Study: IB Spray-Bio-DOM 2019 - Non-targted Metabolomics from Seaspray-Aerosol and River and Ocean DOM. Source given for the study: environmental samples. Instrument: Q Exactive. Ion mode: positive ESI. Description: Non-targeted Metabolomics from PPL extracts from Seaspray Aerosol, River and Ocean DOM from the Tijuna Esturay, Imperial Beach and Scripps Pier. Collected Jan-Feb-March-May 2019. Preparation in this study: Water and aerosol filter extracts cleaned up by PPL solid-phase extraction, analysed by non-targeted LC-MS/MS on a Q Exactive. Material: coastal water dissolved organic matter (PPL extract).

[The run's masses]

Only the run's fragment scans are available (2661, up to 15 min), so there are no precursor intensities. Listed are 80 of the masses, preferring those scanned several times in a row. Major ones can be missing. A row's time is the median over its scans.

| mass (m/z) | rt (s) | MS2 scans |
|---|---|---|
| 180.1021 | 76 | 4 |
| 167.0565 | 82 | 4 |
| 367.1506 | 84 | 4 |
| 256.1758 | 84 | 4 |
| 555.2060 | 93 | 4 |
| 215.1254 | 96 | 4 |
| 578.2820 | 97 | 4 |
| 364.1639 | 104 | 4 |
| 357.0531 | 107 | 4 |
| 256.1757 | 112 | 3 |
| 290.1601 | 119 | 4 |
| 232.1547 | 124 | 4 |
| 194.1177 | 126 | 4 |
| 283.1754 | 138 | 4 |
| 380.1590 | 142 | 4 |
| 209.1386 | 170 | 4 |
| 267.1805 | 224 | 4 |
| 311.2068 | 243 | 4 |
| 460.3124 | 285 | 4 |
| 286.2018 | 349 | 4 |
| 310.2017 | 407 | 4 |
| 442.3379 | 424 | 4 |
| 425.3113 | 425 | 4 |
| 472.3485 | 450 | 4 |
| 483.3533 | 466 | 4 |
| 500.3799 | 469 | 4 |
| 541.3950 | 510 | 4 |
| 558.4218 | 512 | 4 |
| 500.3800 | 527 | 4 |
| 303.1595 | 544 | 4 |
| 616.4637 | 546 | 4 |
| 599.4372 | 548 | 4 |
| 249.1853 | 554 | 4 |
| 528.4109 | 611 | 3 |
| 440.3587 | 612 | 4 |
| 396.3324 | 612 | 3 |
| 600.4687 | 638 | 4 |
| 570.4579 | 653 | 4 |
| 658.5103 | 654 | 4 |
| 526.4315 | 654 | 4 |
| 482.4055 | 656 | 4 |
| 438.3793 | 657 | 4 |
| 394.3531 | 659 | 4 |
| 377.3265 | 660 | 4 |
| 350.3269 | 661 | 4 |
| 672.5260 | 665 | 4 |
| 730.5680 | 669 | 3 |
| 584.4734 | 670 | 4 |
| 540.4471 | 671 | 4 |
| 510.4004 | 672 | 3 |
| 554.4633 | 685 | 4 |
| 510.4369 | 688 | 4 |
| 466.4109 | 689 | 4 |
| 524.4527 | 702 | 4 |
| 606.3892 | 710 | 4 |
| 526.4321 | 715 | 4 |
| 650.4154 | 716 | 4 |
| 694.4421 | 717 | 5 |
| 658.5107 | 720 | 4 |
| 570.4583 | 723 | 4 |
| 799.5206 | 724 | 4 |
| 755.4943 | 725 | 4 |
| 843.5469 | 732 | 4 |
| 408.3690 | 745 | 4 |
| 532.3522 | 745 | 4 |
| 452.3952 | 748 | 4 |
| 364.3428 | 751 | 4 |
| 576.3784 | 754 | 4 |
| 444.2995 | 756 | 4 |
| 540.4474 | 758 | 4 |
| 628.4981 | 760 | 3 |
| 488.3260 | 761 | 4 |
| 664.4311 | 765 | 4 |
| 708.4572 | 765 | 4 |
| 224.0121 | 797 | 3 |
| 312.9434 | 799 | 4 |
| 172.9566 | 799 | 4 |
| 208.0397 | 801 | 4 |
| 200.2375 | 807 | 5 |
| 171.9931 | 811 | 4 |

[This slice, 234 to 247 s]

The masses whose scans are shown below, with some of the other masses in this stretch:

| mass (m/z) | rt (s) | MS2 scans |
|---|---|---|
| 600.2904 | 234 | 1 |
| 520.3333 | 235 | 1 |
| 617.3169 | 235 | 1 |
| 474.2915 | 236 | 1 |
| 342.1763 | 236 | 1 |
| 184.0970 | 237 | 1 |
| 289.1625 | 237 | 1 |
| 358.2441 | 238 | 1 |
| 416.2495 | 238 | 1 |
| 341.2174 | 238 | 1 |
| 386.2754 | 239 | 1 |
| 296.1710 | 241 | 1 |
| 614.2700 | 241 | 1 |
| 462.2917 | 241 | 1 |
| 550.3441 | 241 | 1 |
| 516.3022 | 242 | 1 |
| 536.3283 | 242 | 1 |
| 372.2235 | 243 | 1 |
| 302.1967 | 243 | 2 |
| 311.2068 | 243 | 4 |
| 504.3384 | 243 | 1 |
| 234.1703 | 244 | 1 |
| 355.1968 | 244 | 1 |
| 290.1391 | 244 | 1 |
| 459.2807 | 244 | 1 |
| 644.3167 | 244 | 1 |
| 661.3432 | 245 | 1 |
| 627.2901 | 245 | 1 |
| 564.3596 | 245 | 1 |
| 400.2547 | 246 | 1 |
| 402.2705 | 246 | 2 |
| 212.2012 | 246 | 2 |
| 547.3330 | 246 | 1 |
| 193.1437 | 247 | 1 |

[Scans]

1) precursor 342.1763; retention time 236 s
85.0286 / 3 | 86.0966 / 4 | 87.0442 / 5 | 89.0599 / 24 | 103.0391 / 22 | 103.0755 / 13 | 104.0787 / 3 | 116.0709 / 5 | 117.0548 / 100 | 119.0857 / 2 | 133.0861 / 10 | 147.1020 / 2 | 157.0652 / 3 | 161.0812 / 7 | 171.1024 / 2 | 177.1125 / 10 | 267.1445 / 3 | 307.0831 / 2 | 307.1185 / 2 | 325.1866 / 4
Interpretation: The ion is C13H28NO9+. Confidence 0.99.

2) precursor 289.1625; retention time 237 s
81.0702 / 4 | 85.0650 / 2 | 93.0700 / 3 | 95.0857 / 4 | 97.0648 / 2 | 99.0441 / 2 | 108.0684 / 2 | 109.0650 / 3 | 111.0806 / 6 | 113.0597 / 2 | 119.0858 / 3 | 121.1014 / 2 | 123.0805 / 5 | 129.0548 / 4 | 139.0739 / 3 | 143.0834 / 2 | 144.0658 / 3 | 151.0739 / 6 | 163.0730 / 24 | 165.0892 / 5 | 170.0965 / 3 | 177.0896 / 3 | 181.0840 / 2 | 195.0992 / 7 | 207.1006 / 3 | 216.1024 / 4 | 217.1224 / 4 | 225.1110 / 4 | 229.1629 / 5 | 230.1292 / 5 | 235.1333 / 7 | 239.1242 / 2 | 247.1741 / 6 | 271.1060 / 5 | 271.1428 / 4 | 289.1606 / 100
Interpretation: Best ion formula, uncertain: C10H21N6O4+. This scan alone may not settle the call.

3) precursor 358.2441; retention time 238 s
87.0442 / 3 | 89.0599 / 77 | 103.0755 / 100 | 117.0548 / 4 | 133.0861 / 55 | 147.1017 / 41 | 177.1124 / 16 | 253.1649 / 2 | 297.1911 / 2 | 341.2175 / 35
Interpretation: Neutral losses: NH3 to 341.2175. Assigned ions: 341.2175 C15H33O8+, 147.1017 C7H15O3+, 103.0755 C5H11O2+, 89.0599 C4H9O2+. Likely COCCOCCOCCOCCOCCOCCOCCO (C15H32O8, [M+NH4]+). Confidence 0.76.
Candidates for C15H32O8 [M+NH4]+, with the chance of each: COCCOCCOCCOCCOCCOCCOCCO (0.76); other (0.24)

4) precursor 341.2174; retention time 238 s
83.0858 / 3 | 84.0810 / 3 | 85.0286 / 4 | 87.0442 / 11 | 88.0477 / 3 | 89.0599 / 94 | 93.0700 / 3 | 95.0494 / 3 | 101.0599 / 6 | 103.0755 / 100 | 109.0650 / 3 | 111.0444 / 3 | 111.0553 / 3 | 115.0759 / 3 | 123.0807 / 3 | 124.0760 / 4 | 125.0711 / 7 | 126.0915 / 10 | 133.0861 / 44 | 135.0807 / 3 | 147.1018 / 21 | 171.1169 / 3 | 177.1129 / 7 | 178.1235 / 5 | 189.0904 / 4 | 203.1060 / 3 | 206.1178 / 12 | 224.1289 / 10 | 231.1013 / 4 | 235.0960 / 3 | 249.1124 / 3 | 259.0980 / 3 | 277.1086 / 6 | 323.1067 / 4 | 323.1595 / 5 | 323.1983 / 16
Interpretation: Comes out with scan 3, and together they fit one molecule, C15H32O8, as [M+NH4]+ there and [M+H]+ here. Going by this scan only: Low-mass fragments fit 147.1018 C7H15O3+, 103.0755 C5H11O2+, 89.0599 C4H9O2+, 87.0442 C4H7O2+. Commonly read as 89.0599 (polyethylene glycol unit), though other structures fit. Candidate ion formulas, none certain: C15H33O8+ 0.50. The first would be C15H32O8 as [M+H]+. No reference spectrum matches.

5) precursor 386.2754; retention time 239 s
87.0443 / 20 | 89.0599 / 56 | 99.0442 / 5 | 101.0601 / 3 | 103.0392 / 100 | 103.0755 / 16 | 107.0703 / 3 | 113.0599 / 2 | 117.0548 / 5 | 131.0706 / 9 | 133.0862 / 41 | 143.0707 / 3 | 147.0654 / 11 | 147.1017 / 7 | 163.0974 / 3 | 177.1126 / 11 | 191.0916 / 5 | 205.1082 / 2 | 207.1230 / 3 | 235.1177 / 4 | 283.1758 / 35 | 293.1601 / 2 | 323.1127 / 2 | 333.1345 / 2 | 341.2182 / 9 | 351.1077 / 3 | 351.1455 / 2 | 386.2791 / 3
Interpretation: Best ion formula, uncertain: C17H40NO8+. Confidence 0.65.
Candidates for C17H36O8 [M+NH4]+, with the chance of each: CC(C)OCCOCCOCCOCCOCCOCCOCCO (0.09); CCCOCCOCCOCCOCCOCCOCCOCCO (0.03); other (0.88)

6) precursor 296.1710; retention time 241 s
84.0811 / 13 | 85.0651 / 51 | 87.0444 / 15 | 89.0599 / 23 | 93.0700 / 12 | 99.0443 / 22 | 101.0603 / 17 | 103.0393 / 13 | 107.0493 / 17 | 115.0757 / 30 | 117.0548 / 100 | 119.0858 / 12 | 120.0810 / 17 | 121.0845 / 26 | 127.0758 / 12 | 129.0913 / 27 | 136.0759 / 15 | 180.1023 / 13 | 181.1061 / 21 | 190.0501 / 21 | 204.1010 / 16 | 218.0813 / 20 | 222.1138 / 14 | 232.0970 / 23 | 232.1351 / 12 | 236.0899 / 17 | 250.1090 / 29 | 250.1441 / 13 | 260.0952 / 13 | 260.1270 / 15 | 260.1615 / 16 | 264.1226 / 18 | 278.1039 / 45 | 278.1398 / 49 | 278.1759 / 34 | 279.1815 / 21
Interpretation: C12H26NO7+; most likely C12H22O7 as [M+NH4]+. No structure assigned. Confidence 0.87.

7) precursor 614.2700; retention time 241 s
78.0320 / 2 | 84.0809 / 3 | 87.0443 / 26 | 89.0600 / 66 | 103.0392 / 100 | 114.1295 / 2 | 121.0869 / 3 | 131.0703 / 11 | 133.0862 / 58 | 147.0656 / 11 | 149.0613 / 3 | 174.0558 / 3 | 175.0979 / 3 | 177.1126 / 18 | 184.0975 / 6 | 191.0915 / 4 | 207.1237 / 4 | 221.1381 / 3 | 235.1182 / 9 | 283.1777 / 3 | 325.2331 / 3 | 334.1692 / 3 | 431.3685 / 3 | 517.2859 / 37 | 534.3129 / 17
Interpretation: Neutral losses: SO3 to 534.3129. Low-mass fragments fit 147.0656 C6H11O4+, 131.0703 C6H11O3+, 103.0392 C4H7O3+, 89.0600 C4H9O2+, 87.0443 C4H7O2+. Commonly read as 89.0600 (polyethylene glycol unit), though other structures fit. No confident formula. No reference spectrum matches.

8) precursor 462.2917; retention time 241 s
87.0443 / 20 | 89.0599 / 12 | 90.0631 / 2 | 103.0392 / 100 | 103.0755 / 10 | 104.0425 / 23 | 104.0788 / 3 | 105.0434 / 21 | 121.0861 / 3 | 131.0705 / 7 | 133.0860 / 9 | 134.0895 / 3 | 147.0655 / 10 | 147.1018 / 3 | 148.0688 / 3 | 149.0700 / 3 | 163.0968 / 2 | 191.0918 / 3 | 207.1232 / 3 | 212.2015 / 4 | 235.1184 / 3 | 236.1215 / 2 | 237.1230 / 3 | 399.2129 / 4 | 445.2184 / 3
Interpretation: C19H44NO11+; most likely C19H40O11 as [M+NH4]+. No structure assigned. Confidence 0.77.

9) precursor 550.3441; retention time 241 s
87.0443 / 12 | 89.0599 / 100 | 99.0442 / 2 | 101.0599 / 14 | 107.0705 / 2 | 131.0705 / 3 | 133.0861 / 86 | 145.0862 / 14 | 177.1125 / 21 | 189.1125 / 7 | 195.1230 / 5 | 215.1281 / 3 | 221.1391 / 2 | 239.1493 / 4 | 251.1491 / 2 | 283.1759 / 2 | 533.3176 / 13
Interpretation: Neutral losses: NH3 to 533.3176. [M+NH4]+ of C23H48O13; a weak lead is OCCOCCOCCOCC(COCCOCCO)(COCCOCCO)COCCOCCO or something close to it. Confidence 0.52.

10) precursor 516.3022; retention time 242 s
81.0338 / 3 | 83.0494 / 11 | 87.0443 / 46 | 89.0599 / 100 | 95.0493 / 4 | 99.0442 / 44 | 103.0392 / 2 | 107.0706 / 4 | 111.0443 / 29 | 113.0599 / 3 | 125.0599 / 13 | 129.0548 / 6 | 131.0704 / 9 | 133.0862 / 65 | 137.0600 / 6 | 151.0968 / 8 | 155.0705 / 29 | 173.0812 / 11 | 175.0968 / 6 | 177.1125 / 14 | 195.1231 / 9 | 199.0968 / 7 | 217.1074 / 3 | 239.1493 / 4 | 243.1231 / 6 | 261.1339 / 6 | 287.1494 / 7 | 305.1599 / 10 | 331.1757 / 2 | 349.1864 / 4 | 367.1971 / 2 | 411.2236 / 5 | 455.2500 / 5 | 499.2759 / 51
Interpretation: Neutral losses: NH3 to 499.2759. Best ion formula, uncertain: C22H46NO12+. Confidence 0.69.
Candidates for C22H42O12 [M+NH4]+, with the chance of each: OCCOCCOCCOCCOC1COC2C(OCCOCCOCCOCCO)COC12 (0.28); O=C(CCCCC(=O)OCCOCCOCCOCCO)OCCOCCOCCOCCO (0.06); OCCOCCOCCOCCOCCOC1COC2C(OCCOCCOCCO)COC12 (in silico) (0.03); other (0.63)

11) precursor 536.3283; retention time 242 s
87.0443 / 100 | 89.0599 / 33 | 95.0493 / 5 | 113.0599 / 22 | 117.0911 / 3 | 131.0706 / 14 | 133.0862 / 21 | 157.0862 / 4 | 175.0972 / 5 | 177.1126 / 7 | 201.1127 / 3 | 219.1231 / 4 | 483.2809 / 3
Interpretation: C22H50NO13+; most likely C22H46O13 as [M+NH4]+. No structure assigned. Confidence 0.84. Likely class: Organooxygen compounds.

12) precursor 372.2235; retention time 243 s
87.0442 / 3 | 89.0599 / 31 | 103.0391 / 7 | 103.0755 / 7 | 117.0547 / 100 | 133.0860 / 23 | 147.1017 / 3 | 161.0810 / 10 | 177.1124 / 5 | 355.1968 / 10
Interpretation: Peaks explained: 117.0547 C5H9O3+, 89.0599 C4H9O2+. Likely COC(=O)COCCOCCOCCOCCOCCOCCO (C15H30O9, [M+NH4]+). Confidence 0.73.
Candidates for C15H30O9 [M+NH4]+, with the chance of each: COC(=O)COCCOCCOCCOCCOCCOCCO (0.73); O=C(O)CCOCCOCCOCCOCCOCCOCCO (0.05); other (0.22)

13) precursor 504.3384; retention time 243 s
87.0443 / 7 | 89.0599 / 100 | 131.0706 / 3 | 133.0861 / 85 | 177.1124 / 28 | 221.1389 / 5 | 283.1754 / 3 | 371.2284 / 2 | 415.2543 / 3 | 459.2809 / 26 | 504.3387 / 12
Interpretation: Neutral losses: C2H7N to 459.2809. [M+NH4]+ of C22H46O11; best candidate, uncertain: CCOCCOCCOCCOCCOCCOCCOCCOCCOCCOCCO. Confidence 0.64. Likely class: Organooxygen compounds.
Candidates for C22H46O11 [M+NH4]+, with the chance of each: CCOCCOCCOCCOCCOCCOCCOCCOCCOCCOCCO (0.64); OCCOCCOCCOCCOCCCCOCCOCCOCCOCCOCCO (0.03); other (0.33)

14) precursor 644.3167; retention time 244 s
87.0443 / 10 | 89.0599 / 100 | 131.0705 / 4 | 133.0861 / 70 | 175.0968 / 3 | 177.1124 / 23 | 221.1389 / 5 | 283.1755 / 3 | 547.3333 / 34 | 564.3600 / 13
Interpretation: Neutral losses: SO3 to 564.3600. [M+NH4]+ of C24H50O16S; best candidate, uncertain: O=S(=O)(O)OCCOCCOCCOCCOCCOCCOCCOCCOCCOCCOCCOCCO. Confidence 0.64.
Candidates for C24H50O16S [M+NH4]+, with the chance of each: O=S(=O)(O)OCCOCCOCCOCCOCCOCCOCCOCCOCCOCCOCCOCCO (0.64); other (0.36)

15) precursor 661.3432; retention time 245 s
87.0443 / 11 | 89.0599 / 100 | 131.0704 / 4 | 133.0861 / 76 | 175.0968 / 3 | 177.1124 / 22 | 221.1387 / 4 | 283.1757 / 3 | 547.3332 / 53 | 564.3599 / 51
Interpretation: Best ion formula, uncertain: C24H57N2O16S+. Another ion of the same compound would help confirm this. Confidence 0.78.

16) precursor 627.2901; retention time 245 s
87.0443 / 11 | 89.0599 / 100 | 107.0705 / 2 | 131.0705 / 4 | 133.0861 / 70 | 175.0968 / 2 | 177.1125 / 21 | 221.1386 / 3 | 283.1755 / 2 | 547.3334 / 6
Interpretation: Elutes with scan 14, and together they fit one molecule, C24H50O16S, as [M+NH4]+ there and [M+H]+ here. Fragments: 547.3334 C24H51O13+, 177.1125 C8H17O4+, 131.0705 C6H11O3+, 89.0599 C4H9O2+, 87.0443 C4H7O2+. [M+H]+ of C24H50O16S; best candidate, uncertain: O=S(=O)(O)OCCOCCOCCOCCOCCOCCOCCOCCOCCOCCOCCOCCO. Confidence 0.64.
Candidates for C24H50O16S [M+H]+, with the chance of each: O=S(=O)(O)OCCOCCOCCOCCOCCOCCOCCOCCOCCOCCOCCOCCO (0.64); other (0.36)

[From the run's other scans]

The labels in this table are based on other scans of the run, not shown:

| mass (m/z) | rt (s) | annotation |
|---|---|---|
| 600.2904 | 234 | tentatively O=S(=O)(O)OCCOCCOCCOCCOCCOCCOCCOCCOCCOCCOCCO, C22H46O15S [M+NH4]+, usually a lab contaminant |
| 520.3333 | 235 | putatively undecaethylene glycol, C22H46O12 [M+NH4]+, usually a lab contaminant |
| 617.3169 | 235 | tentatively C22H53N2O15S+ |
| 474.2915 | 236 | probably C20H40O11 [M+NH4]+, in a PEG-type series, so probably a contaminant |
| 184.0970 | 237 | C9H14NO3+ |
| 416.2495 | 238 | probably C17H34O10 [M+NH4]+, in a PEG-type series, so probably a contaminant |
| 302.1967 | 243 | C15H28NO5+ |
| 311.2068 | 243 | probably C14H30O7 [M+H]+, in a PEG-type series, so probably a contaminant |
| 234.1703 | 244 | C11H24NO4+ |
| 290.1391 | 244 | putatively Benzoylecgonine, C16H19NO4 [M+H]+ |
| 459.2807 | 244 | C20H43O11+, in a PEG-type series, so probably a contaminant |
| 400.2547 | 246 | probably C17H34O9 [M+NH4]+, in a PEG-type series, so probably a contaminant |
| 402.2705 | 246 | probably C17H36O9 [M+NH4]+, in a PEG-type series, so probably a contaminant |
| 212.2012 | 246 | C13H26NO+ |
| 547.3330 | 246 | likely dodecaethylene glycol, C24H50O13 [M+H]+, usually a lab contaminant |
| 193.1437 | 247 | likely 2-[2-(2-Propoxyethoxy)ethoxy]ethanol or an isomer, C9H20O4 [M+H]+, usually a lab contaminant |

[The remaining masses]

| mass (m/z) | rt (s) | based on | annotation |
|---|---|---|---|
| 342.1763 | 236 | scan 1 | C13H28NO9+ |
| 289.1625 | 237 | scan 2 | tentatively C10H21N6O4+ |
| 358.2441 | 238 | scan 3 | likely COCCOCCOCCOCCOCCOCCOCCO, C15H32O8 [M+NH4]+, usually a lab contaminant |
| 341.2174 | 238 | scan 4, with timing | probably [M+H]+ of the molecule that gives 358.2441 (likely COCCOCCOCCOCCOCCOCCOCCO), usually a lab contaminant |
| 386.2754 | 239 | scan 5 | tentatively C17H40NO8+ |
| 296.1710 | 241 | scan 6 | probably C12H22O7 [M+NH4]+ |
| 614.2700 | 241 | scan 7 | unlabelled |
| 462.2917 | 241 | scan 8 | probably C19H40O11 [M+NH4]+, in a PEG-type series, so probably a contaminant |
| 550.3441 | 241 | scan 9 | tentatively OCCOCCOCCOCC(COCCOCCO)(COCCOCCO)COCCOCCO or an isomer, C23H48O13 [M+NH4]+, usually a lab contaminant |
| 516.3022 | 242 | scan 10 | tentatively C22H46NO12+, in a PEG-type series, so probably a contaminant |
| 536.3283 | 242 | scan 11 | probably C22H46O13 [M+NH4]+ |
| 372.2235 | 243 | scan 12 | likely COC(=O)COCCOCCOCCOCCOCCOCCO, C15H30O9 [M+NH4]+, usually a lab contaminant |
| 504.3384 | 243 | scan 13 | tentatively CCOCCOCCOCCOCCOCCOCCOCCOCCOCCOCCO, C22H46O11 [M+NH4]+, usually a lab contaminant |
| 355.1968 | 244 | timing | probably [M+H]+ of the molecule that gives 372.2235 (likely COC(=O)COCCOCCOCCOCCOCCOCCO), usually a lab contaminant |
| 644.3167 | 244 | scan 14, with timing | probably [M+NH4]+ of the molecule that gives 627.2901 (C24H50O16S), usually a lab contaminant |
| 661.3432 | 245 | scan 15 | tentatively C24H57N2O16S+ |
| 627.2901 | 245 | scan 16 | tentatively O=S(=O)(O)OCCOCCOCCOCCOCCOCCOCCOCCOCCOCCOCCOCCO, C24H50O16S [M+H]+, usually a lab contaminant |
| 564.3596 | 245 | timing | probably [M+NH4]+ of the molecule that gives 547.3330 (likely dodecaethylene glycol), usually a lab contaminant |

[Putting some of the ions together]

- At 238 s, 2 masses probably come from one molecule, likely COCCOCCOCCOCCOCCOCCOCCO (C15H32O8), usually a lab contaminant: 358.2441 [M+NH4]+ and 341.2174 [M+H]+.
- At 243 s, 2 masses probably come from one molecule, likely COC(=O)COCCOCCOCCOCCOCCOCCO (C15H30O9), usually a lab contaminant: 372.2235 [M+NH4]+ and 355.1968 [M+H]+.
- At 245 s, 2 masses probably come from one molecule, tentatively O=S(=O)(O)OCCOCCOCCOCCOCCOCCOCCOCCOCCOCCOCCOCCO (C24H50O16S), usually a lab contaminant: 627.2901 [M+H]+ and 644.3167 [M+NH4]+.
- At 246 s, 2 masses probably come from one molecule, likely dodecaethylene glycol (C24H50O13), usually a lab contaminant: 547.3330 [M+H]+ and 564.3596 [M+NH4]+.